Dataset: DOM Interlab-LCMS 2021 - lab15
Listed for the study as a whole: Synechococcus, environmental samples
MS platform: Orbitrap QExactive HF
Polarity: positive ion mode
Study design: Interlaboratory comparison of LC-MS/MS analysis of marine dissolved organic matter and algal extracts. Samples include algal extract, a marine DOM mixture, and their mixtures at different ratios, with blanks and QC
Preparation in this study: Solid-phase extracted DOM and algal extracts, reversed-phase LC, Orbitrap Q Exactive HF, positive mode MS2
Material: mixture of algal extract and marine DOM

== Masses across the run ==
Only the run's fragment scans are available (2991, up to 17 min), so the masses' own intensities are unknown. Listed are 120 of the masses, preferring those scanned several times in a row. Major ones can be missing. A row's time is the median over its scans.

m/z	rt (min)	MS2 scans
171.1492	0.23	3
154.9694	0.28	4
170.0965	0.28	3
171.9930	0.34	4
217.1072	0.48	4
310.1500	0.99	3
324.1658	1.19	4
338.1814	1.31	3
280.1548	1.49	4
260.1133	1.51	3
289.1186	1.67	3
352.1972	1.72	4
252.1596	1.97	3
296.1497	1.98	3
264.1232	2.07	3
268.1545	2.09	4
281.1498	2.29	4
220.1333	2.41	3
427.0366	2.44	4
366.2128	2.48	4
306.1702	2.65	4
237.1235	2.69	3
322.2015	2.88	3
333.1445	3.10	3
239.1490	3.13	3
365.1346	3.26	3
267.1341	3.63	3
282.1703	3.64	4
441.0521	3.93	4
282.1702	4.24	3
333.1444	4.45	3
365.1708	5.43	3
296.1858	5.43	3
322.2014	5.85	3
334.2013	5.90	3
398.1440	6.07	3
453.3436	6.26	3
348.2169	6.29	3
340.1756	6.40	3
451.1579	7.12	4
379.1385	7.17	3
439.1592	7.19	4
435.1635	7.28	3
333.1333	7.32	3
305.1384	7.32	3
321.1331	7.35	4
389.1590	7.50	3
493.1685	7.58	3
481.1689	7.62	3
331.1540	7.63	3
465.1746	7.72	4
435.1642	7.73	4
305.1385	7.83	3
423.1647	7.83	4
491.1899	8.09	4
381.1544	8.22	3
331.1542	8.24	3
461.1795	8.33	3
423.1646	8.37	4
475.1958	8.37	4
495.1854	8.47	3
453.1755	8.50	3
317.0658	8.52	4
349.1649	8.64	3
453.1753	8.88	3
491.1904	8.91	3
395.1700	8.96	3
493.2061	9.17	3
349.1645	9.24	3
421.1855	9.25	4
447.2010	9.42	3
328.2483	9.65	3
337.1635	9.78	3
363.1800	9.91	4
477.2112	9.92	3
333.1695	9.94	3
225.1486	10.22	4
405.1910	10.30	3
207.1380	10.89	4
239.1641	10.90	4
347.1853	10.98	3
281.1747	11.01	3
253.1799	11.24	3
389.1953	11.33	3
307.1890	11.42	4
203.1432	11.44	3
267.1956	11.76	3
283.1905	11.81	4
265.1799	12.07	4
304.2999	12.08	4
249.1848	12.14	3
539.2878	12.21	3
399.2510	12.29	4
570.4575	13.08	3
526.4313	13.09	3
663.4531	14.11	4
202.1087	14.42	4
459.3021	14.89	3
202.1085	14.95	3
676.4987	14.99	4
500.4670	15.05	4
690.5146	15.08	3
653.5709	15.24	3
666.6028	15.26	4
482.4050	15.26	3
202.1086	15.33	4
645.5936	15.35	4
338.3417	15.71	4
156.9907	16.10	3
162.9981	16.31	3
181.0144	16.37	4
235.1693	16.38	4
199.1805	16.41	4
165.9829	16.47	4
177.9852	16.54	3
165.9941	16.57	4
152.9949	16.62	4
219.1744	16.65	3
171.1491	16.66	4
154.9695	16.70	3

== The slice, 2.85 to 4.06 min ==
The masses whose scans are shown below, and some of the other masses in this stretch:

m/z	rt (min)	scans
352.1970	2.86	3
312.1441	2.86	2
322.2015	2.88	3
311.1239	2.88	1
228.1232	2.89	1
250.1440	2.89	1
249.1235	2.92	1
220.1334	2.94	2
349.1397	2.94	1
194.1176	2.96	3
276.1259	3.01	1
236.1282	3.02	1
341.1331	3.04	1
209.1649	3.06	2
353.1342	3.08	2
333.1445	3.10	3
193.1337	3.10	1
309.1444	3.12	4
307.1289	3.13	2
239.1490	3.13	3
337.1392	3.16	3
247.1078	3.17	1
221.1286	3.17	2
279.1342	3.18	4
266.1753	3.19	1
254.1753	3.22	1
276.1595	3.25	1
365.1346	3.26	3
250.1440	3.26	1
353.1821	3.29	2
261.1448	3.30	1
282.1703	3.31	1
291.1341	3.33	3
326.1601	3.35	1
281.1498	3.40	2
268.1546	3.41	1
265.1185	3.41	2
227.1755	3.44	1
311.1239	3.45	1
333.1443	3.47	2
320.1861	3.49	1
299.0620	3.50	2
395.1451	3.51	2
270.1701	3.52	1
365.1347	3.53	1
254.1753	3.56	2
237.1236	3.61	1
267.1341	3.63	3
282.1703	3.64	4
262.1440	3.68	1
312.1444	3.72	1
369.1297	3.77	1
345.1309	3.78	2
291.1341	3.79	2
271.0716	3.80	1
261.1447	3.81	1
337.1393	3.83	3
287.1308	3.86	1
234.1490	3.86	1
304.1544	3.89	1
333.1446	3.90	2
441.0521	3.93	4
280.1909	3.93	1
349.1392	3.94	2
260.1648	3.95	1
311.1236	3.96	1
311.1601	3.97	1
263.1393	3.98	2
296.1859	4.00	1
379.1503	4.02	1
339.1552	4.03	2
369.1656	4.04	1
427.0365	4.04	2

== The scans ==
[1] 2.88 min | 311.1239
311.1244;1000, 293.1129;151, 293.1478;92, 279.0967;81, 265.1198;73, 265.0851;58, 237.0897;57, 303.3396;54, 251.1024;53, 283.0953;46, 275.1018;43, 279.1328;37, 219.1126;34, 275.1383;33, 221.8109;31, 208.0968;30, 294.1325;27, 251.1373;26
Tentative composition C14H19N2O6+. The call may need more than this one scan.

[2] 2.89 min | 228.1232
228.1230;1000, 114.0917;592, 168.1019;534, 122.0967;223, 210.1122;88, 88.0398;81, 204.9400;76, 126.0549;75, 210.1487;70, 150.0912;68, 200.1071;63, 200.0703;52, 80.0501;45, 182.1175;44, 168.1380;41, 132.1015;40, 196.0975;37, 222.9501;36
C11H18NO4+; most likely C11H17NO4 as [M+H]+. No structure assigned.
Peaks: m/z 228.1230 precursor | m/z 210.1122 C11H16NO3+ (H2O lost) | m/z 196.0975 C10H14NO3+ (CH4O lost) | m/z 182.1175 C10H16NO2+ (CH2O2 lost) | m/z 168.1019 C9H14NO2+ (C2H4O2 lost) | m/z 150.0912 C9H12NO+ (C2H6O3 lost) | m/z 132.1015 C6H14NO2+ (C5H4O2 lost) | m/z 126.0549 C6H8NO2+ (C5H10O2 lost) | m/z 122.0967 C8H12N+ (C3H6O4 lost) | m/z 114.0917 C6H12NO+ (C5H6O3 lost) | m/z 88.0398 C3H6NO2+ (C8H12O2 lost) | m/z 80.0501 C5H6N+ (C6H12O4 lost)

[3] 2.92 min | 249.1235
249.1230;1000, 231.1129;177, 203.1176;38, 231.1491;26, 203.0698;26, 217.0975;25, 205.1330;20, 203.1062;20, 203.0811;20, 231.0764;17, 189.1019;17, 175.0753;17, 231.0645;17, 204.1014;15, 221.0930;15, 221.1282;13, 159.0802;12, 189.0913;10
Composition C13H17N2O3+; not identified further. A better scan would help confirm this.
Peaks: m/z 249.1230 precursor | m/z 231.1129 C13H15N2O2+ (H2O lost) | m/z 221.1282 C12H17N2O2+ (CO lost) | m/z 221.0930 C11H13N2O3+ (C2H4 lost) | m/z 217.0975 C12H13N2O2+ (CH4O lost) | m/z 189.0913 C12H13O2+ (CH4N2O lost) | m/z 175.0753 C11H11O2+ (C2H6N2O lost) | m/z 159.0802 C11H11O+ (C2H6N2O2 lost)

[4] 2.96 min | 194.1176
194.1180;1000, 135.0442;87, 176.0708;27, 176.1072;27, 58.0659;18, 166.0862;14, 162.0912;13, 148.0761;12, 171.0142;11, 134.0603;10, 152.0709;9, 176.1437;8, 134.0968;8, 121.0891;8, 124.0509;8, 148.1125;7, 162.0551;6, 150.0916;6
C11H16NO2+; most likely C11H15NO2 as [M+H]+. No structure assigned. A better scan would help confirm this.
Peaks: m/z 194.1180 precursor | m/z 176.1072 C11H14NO+ (H2O lost) | m/z 166.0862 C9H12NO2+ (C2H4 lost) | m/z 162.0912 C10H12NO+ (CH4O lost) | m/z 152.0709 C8H10NO2+ (C3H6 lost) | m/z 150.0916 C9H12NO+ (C2H4O lost) | m/z 148.1125 C10H14N+ (CH2O2 lost) | m/z 148.0761 C9H10NO+ (C2H6O lost) | m/z 135.0442 C8H7O2+ (C3H9N lost) | m/z 134.0968 C9H12N+ (C2H4O2 lost) | m/z 134.0603 C8H8NO+ (C3H8O lost) | m/z 58.0659 C3H8N+ (C8H8O2 lost)

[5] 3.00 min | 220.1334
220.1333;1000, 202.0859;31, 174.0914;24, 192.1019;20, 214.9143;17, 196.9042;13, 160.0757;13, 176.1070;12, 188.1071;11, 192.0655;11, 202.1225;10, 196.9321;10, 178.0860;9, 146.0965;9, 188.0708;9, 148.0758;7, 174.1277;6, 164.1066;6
Composition C13H18NO2+; not identified further.
Peaks: m/z 220.1333 precursor | m/z 202.1225 C13H16NO+ (H2O lost) | m/z 192.1019 C11H14NO2+ (C2H4 lost) | m/z 188.1071 C12H14NO+ (CH4O lost) | m/z 178.0860 C10H12NO2+ (C3H6 lost) | m/z 176.1070 C11H14NO+ (C2H4O lost) | m/z 174.1277 C12H16N+ (CH2O2 lost) | m/z 174.0914 C11H12NO+ (C2H6O lost) | m/z 164.1066 C10H14NO+ (C3H4O lost) | m/z 160.0757 C10H10NO+ (C3H8O lost) | m/z 148.0758 C9H10NO+ (C4H8O lost) | m/z 146.0965 C10H12N+ (C3H6O2 lost)

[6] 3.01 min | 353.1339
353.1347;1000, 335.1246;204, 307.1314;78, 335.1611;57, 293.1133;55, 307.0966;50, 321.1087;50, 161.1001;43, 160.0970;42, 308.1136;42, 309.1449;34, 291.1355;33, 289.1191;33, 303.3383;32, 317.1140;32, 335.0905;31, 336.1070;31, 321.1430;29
Tentative composition C16H21N2O7+. A better scan would help confirm this.
Peaks: m/z 353.1347 precursor | m/z 335.1246 C16H19N2O6+ (H2O lost) | m/z 321.1087 C15H17N2O6+ (CH4O lost) | m/z 317.1140 C16H17N2O5+ (2 H2O lost) | m/z 309.1449 C15H21N2O5+ (CO2 lost) | m/z 308.1136 C15H18NO6+ (CH3NO lost) | m/z 293.1133 C14H17N2O5+ (C2H4O2 lost) | m/z 291.1355 C15H19N2O4+ (CH2O3 lost) | m/z 289.1191 C15H17N2O4+ (CH2O2 + H2O lost) | m/z 160.0970 C7H14NO3+ (C9H7NO4 lost)

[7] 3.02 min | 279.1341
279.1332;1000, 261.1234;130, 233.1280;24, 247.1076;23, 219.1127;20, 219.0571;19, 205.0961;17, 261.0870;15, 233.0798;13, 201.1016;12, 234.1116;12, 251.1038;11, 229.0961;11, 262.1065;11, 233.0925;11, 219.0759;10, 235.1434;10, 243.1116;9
Composition C14H19N2O4+; not identified further. Another ion of the same compound would help confirm this.
Peaks: m/z 279.1332 precursor | m/z 261.1234 C14H17N2O3+ (H2O lost) | m/z 251.1038 C12H15N2O4+ (C2H4 lost) | m/z 247.1076 C13H15N2O3+ (CH4O lost) | m/z 233.0925 C12H13N2O3+ (C2H6O lost) | m/z 219.1127 C12H15N2O2+ (C2H4O2 lost)

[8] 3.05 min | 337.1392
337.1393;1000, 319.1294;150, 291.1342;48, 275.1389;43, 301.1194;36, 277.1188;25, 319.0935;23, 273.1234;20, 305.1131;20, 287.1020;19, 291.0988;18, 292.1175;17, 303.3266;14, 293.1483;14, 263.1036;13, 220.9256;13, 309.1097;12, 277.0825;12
Tentative composition C16H21N2O6+.
Peaks: m/z 337.1393 precursor | m/z 319.1294 C16H19N2O5+ (H2O lost) | m/z 309.1097 C14H17N2O6+ (C2H4 lost) | m/z 305.1131 C15H17N2O5+ (CH4O lost) | m/z 301.1194 C16H17N2O4+ (2 H2O lost) | m/z 291.1342 C15H19N2O4+ (CH2O2 lost) | m/z 291.0988 C14H15N2O5+ (C2H6O lost) | m/z 277.1188 C14H17N2O4+ (C2H4O2 lost) | m/z 277.0825 C13H13N2O5+ (C3H8O lost) | m/z 275.1389 C15H19N2O3+ (CH2O3 lost) | m/z 273.1234 C15H17N2O3+ (CH2O2 + H2O lost) | m/z 263.1036 C13H15N2O4+ (C3H6O2 lost)

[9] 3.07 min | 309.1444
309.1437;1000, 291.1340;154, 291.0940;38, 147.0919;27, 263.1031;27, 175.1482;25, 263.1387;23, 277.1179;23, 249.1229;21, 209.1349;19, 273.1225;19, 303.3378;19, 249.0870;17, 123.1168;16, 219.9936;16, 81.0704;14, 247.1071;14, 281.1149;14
Precursor loses H2O to 291.1340, C2H6O to 263.1031, C6H10O5 to 147.0919. Candidate ion formulas, none certain: C15H21N2O5+, score 0.91. Top candidate: [M+H]+ of C15H20N2O5. If C15H21N2O5+: assigned ions: 291.1340 C15H19N2O4+, 281.1149 C13H17N2O5+, 263.1031 C13H15N2O4+, 249.0870 C12H13N2O4+, 175.1482 C13H19+, 147.0919 C9H11N2+, 123.1168 C9H15+, 81.0704 C6H9+.

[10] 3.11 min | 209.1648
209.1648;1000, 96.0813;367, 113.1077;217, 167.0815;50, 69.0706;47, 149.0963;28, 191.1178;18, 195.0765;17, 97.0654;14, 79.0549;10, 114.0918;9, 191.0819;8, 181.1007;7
Composition C12H21N2O+; not identified further.
Structure candidates for C12H20N2O [M+H]+, most likely first: 0.12 1-(3,4,5,6-tetrahydro-2H-azepin-7-yl)azepan-2-one, O=C1CCCCCN1C1=NCCCCC1 | 0.88 other
Peaks: m/z 209.1648 precursor | m/z 149.0963 C10H13O+ (C2H8N2 lost) | m/z 113.1077 C6H13N2+ (C6H8O lost) | m/z 96.0813 C6H10N+ (C6H11NO lost) | m/z 69.0706 C5H9+ (C7H12N2O lost)

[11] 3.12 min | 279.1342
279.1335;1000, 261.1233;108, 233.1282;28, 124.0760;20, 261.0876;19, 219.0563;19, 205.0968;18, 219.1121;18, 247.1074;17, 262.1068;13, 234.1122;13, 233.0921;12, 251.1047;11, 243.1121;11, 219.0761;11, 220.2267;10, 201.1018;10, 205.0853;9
Composition C14H19N2O4+; not identified further.

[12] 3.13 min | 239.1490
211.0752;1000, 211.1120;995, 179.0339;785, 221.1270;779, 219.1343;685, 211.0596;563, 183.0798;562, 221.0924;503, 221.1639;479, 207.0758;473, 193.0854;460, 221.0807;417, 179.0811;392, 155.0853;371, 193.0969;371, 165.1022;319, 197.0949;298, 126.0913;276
Unknown.

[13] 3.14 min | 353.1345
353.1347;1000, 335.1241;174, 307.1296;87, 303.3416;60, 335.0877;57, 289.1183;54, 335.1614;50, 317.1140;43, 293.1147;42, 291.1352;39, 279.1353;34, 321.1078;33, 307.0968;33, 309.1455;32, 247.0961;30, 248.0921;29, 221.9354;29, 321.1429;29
Tentative composition C16H21N2O7+. A better scan would help confirm this.
Peaks: m/z 353.1347 precursor | m/z 335.1241 C16H19N2O6+ (H2O lost) | m/z 317.1140 C16H17N2O5+ (2 H2O lost) | m/z 309.1455 C15H21N2O5+ (CO2 lost) | m/z 307.1296 C15H19N2O5+ (CH2O2 lost) | m/z 293.1147 C14H17N2O5+ (C2H4O2 lost) | m/z 291.1352 C15H19N2O4+ (CH2O3 lost) | m/z 289.1183 C15H17N2O4+ (CH2O2 + H2O lost) | m/z 279.1353 C14H19N2O4+ (C2H2O3 lost) | m/z 248.0921 C13H14NO4+ (C3H7NO3 lost)

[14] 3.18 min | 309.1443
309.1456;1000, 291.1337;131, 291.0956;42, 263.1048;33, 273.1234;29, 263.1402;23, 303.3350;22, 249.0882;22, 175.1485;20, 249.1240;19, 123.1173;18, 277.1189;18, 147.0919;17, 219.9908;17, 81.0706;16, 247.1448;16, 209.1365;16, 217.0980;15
Composition C15H21N2O5+; not identified further. A better scan would help confirm this.
Peaks: m/z 309.1456 precursor | m/z 291.1337 C15H19N2O4+ (H2O lost) | m/z 277.1189 C14H17N2O4+ (CH4O lost) | m/z 273.1234 C15H17N2O3+ (2 H2O lost) | m/z 263.1402 C14H19N2O3+ (CH2O2 lost) | m/z 249.1240 C13H17N2O3+ (C2H4O2 lost) | m/z 249.0882 C12H13N2O4+ (C3H8O lost) | m/z 247.1448 C14H19N2O2+ (CH2O3 lost) | m/z 217.0980 C12H13N2O2+ (C3H8O3 lost) | m/z 175.1485 C13H19+ (C2H2N2O5 lost) | m/z 147.0919 C9H11N2+ (C6H10O5 lost) | m/z 123.1173 C9H15+ (C6H6N2O5 lost) | m/z 81.0706 C6H9+

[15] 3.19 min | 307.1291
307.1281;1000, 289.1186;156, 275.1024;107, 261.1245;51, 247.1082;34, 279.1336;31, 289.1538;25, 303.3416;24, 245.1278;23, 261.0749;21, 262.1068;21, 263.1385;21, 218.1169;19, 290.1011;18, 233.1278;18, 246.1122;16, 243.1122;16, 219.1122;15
Composition C15H19N2O5+; not identified further.

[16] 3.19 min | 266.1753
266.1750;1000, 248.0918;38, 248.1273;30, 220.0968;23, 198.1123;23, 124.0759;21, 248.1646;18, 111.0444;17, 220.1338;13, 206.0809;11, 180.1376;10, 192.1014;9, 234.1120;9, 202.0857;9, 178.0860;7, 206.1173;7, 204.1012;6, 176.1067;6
Tentative composition C15H24NO3+.

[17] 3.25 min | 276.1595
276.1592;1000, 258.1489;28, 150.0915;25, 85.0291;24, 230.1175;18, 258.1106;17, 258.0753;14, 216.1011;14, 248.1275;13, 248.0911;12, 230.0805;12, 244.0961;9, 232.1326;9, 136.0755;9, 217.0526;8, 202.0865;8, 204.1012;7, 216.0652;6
Composition C16H22NO3+; not identified further.

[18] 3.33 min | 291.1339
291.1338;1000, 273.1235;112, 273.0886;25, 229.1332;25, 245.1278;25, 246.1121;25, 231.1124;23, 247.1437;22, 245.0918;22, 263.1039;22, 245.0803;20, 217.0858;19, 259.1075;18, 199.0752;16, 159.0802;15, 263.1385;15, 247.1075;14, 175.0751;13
Composition C15H19N2O4+; not identified further.

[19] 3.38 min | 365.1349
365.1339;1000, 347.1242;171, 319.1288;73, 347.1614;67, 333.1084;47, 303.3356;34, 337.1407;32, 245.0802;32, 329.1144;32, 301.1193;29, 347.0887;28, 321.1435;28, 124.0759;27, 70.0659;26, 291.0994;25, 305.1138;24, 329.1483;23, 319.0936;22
Tentative composition C17H21N2O7+. A better scan would help confirm this.
Peaks: m/z 365.1339 precursor | m/z 347.1242 C17H19N2O6+ (H2O lost) | m/z 337.1407 C16H21N2O6+ (CO lost) | m/z 333.1084 C16H17N2O6+ (CH4O lost) | m/z 329.1144 C17H17N2O5+ (2 H2O lost) | m/z 319.1288 C16H19N2O5+ (CH2O2 lost) | m/z 319.0936 C15H15N2O6+ (C2H6O lost) | m/z 305.1138 C15H17N2O5+ (C2H4O2 lost) | m/z 301.1193 C16H17N2O4+ (CH2O2 + H2O lost) | m/z 291.0994 C14H15N2O5+ (C3H6O2 lost) | m/z 124.0759 C7H10NO+ | m/z 70.0659 C4H8N+

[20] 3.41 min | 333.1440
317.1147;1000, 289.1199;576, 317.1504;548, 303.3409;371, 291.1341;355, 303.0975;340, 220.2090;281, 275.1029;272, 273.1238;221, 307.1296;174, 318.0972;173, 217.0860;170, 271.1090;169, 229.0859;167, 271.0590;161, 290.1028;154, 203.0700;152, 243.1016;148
Composition C17H21N2O5+; not identified further. A better scan would help confirm this.
Peaks: m/z 317.1147 C16H17N2O5+ (CH4 lost) | m/z 307.1296 C15H19N2O5+ (C2H2 lost) | m/z 303.0975 C15H15N2O5+ (C2H6 lost) | m/z 291.1341 C15H19N2O4+ (C2H2O lost) | m/z 290.1028 C15H16NO5+ (C2H5N lost) | m/z 289.1199 C15H17N2O4+ (C2H4O lost) | m/z 275.1029 C14H15N2O4+ (C3H6O lost) | m/z 273.1238 C15H17N2O3+ (C2H4O2 lost) | m/z 271.1090 C15H15N2O3+ (C2H6O2 lost) | m/z 243.1016 C15H15O3+ (C2H6N2O2 lost) | m/z 229.0859 C14H13O3+ (C3H8N2O2 lost) | m/z 217.0860 C13H13O3+ (C4H8N2O2 lost) | m/z 203.0700 C12H11O3+ (C5H10N2O2 lost)

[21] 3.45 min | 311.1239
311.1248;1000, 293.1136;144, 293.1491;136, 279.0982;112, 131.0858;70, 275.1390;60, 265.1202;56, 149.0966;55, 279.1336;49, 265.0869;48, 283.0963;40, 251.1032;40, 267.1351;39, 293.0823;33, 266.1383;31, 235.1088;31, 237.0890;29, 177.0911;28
Tentative composition C14H19N2O6+.
Peaks: m/z 311.1248 precursor | m/z 293.1136 C14H17N2O5+ (H2O lost) | m/z 279.0982 C13H15N2O5+ (CH4O lost) | m/z 267.1351 C13H19N2O4+ (CO2 lost) | m/z 265.1202 C13H17N2O4+ (CH2O2 lost) | m/z 251.1032 C12H15N2O4+ (C2H4O2 lost) | m/z 235.1088 C12H15N2O3+ (C2H4O3 lost) | m/z 177.0911 C11H13O2+ (C3H6N2O4 lost) | m/z 149.0966 C10H13O+ (C4H6N2O5 lost) | m/z 131.0858 C10H11+ (C4H8N2O6 lost)

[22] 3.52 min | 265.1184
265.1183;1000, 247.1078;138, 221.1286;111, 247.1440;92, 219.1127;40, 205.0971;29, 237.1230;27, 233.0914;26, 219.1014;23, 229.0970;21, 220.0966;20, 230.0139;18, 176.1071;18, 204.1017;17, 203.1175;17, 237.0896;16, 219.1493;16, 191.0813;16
Composition C13H17N2O4+; not identified further. A better scan would help confirm this.
Peaks: m/z 265.1183 precursor | m/z 247.1078 C13H15N2O3+ (H2O lost) | m/z 229.0970 C13H13N2O2+ (2 H2O lost) | m/z 221.1286 C12H17N2O2+ (CO2 lost) | m/z 220.0966 C12H14NO3+ (CH3NO lost) | m/z 219.1127 C12H15N2O2+ (CH2O2 lost) | m/z 205.0971 C11H13N2O2+ (C2H4O2 lost) | m/z 204.1017 C12H14NO2+ (CH3NO2 lost) | m/z 191.0813 C10H11N2O2+ (C3H6O2 lost) | m/z 176.1071 C11H14NO+ (C2H3NO3 lost)

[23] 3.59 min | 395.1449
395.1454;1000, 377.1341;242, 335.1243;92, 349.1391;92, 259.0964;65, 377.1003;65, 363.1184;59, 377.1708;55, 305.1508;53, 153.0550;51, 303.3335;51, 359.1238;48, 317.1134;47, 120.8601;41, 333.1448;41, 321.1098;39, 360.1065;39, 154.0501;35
Precursor loses C2H4O2 to 335.1243. Low-mass fragments fit 154.0501 C7H8NO3+, 153.0550 C8H9O3+.

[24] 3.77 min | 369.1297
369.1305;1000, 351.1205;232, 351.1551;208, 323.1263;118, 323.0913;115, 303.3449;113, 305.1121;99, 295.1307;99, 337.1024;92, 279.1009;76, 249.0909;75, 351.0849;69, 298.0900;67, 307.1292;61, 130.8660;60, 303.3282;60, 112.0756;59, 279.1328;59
Precursor loses H2O to 351.1205, CH2O2 to 323.1263, C2H2O3 to 295.1307.

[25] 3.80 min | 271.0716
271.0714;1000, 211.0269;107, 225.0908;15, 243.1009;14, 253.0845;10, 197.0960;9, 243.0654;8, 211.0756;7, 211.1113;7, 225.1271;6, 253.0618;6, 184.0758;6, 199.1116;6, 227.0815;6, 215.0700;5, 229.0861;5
Candidate ion formulas, none certain: C14H11N2O4+, score 0.88. Top candidate: [M+H]+ of C14H10N2O4. If C14H11N2O4+: fragment formulas: 253.0618 C14H9N2O3+, 227.0815 C13H11N2O2+, 215.0700 C13H11O3+, 184.0758 C12H10NO+.

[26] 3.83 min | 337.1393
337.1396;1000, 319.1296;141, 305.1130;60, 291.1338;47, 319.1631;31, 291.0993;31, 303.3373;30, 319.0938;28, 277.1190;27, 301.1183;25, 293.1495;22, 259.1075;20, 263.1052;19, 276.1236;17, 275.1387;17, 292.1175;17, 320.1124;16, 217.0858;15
Tentative composition C16H21N2O6+.
Peaks: m/z 337.1396 precursor | m/z 319.1296 C16H19N2O5+ (H2O lost) | m/z 305.1130 C15H17N2O5+ (CH4O lost) | m/z 301.1183 C16H17N2O4+ (2 H2O lost) | m/z 293.1495 C15H21N2O4+ (CO2 lost) | m/z 291.1338 C15H19N2O4+ (CH2O2 lost) | m/z 291.0993 C14H15N2O5+ (C2H6O lost) | m/z 277.1190 C14H17N2O4+ (C2H4O2 lost) | m/z 276.1236 C15H18NO4+ (CH3NO2 lost) | m/z 217.0858 C13H13O3+ (C3H8N2O3 lost)

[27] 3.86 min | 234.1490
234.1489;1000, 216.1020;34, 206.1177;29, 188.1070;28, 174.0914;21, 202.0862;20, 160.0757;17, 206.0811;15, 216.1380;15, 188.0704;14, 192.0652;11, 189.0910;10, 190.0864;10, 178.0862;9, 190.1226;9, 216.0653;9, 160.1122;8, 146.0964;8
Composition C14H20NO2+; not identified further.
Peaks: m/z 234.1489 precursor | m/z 216.1380 C14H18NO+ (H2O lost) | m/z 206.1177 C12H16NO2+ (C2H4 lost) | m/z 190.1226 C12H16NO+ (C2H4O lost) | m/z 190.0864 C11H12NO2+ (C3H8 lost) | m/z 189.0910 C12H13O2+ (C2H7N lost) | m/z 188.1070 C12H14NO+ (C2H6O lost) | m/z 178.0862 C10H12NO2+ (C4H8 lost) | m/z 174.0914 C11H12NO+ (C3H8O lost) | m/z 160.1122 C11H14N+ (C3H6O2 lost) | m/z 160.0757 C10H10NO+ (C4H10O lost) | m/z 146.0964 C10H12N+ (C4H8O2 lost)

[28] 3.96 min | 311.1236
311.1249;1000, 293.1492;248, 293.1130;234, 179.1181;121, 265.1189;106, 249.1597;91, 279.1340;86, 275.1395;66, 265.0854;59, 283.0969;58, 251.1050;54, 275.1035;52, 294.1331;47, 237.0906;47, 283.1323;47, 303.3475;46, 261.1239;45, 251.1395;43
Tentative composition C14H19N2O6+.

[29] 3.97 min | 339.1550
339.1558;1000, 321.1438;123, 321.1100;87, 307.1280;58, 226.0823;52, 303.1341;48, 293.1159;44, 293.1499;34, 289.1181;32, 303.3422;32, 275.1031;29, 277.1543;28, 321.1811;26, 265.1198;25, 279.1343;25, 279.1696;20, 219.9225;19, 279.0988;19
Composition C16H23N2O6+; not identified further. Another ion of the same compound would help confirm this.

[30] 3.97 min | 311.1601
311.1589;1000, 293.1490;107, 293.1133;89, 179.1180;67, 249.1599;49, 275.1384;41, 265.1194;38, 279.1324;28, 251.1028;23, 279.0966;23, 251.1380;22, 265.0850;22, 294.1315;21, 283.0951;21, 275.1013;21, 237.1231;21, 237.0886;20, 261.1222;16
Precursor loses C2H6O to 265.1194, C5H8O4 to 179.1180.

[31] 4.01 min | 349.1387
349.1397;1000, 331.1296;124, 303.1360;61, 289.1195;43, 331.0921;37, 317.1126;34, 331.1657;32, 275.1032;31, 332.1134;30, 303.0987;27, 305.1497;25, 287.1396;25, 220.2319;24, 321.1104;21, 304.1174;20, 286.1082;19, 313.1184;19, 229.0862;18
Tentative composition C17H21N2O6+. A better scan would help confirm this.
Peaks: m/z 349.1397 precursor | m/z 332.1134 C17H18NO6+ (NH3 lost) | m/z 331.1296 C17H19N2O5+ (H2O lost) | m/z 321.1104 C15H17N2O6+ (C2H4 lost) | m/z 313.1184 C17H17N2O4+ (2 H2O lost) | m/z 305.1497 C16H21N2O4+ (CO2 lost) | m/z 303.1360 C16H19N2O4+ (CH2O2 lost) | m/z 303.0987 C15H15N2O5+ (C2H6O lost) | m/z 289.1195 C15H17N2O4+ (C2H4O2 lost) | m/z 287.1396 C16H19N2O3+ (CH2O3 lost) | m/z 286.1082 C16H16NO4+ (CH5NO2 lost) | m/z 275.1032 C14H15N2O4+ (C3H6O2 lost) | m/z 229.0862 C14H13O3+ (C3H8N2O3 lost)

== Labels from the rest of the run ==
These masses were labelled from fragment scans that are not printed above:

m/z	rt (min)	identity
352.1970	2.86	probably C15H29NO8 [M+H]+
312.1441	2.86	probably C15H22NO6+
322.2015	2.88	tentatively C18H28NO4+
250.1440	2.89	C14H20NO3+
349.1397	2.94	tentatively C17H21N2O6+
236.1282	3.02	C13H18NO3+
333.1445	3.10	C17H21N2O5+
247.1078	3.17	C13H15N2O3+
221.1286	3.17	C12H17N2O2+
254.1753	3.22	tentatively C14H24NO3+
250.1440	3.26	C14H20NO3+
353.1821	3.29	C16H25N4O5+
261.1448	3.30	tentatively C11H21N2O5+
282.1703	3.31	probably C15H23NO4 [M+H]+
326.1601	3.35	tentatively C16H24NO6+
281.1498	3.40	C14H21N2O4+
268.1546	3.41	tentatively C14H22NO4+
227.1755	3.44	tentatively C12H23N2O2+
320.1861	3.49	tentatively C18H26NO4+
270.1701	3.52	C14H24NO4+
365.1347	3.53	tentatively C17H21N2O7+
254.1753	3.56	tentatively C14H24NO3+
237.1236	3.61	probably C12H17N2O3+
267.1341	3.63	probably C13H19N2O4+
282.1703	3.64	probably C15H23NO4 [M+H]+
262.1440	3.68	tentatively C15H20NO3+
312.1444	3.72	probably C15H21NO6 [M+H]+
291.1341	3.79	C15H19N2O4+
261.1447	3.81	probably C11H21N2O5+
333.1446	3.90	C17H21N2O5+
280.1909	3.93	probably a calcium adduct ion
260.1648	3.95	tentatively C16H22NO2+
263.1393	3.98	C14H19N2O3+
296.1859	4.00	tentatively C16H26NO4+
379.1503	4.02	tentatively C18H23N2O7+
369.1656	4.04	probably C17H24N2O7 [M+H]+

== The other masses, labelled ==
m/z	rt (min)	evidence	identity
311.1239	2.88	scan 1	tentatively C14H19N2O6+
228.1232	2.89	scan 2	probably C11H17NO4 [M+H]+
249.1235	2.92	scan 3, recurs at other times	probably C13H17N2O3+ (perhaps background, or a peak's tail)
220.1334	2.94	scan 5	C13H18NO2+
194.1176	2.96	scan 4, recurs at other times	probably C11H15NO2 [M+H]+ (perhaps background, or a peak's tail)
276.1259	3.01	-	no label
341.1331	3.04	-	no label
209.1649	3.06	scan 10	C12H21N2O+
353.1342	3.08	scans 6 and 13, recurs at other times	tentatively C16H21N2O7+ (perhaps background, or a peak's tail)
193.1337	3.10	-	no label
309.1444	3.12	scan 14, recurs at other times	probably C15H21N2O5+ (perhaps background, or a peak's tail)
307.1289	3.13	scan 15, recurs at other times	probably C15H19N2O5+ (perhaps background, or a peak's tail)
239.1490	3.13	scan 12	no label
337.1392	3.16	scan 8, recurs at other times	tentatively C16H21N2O6+ (perhaps background, or a peak's tail)
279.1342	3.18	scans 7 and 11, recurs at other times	probably C14H19N2O4+ (perhaps background, or a peak's tail)
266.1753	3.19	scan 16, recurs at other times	tentatively C15H24NO3+ (perhaps background, or a peak's tail)
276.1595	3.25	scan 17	probably C16H22NO3+
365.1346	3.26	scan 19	tentatively C17H21N2O7+
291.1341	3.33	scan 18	probably C15H19N2O4+
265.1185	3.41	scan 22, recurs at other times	probably C13H17N2O4+ (perhaps background, or a peak's tail)
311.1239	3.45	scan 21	tentatively C14H19N2O6+
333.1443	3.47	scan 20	probably C17H21N2O5+
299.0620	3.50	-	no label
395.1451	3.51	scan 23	no label
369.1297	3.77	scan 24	no label
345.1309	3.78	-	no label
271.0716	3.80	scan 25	no label
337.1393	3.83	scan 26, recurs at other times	tentatively C16H21N2O6+ (perhaps background, or a peak's tail)
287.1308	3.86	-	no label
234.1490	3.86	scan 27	C14H20NO2+
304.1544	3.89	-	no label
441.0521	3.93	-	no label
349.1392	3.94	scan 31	tentatively C17H21N2O6+
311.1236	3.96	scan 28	tentatively C14H19N2O6+
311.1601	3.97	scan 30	no label
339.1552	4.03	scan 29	probably C16H23N2O6+
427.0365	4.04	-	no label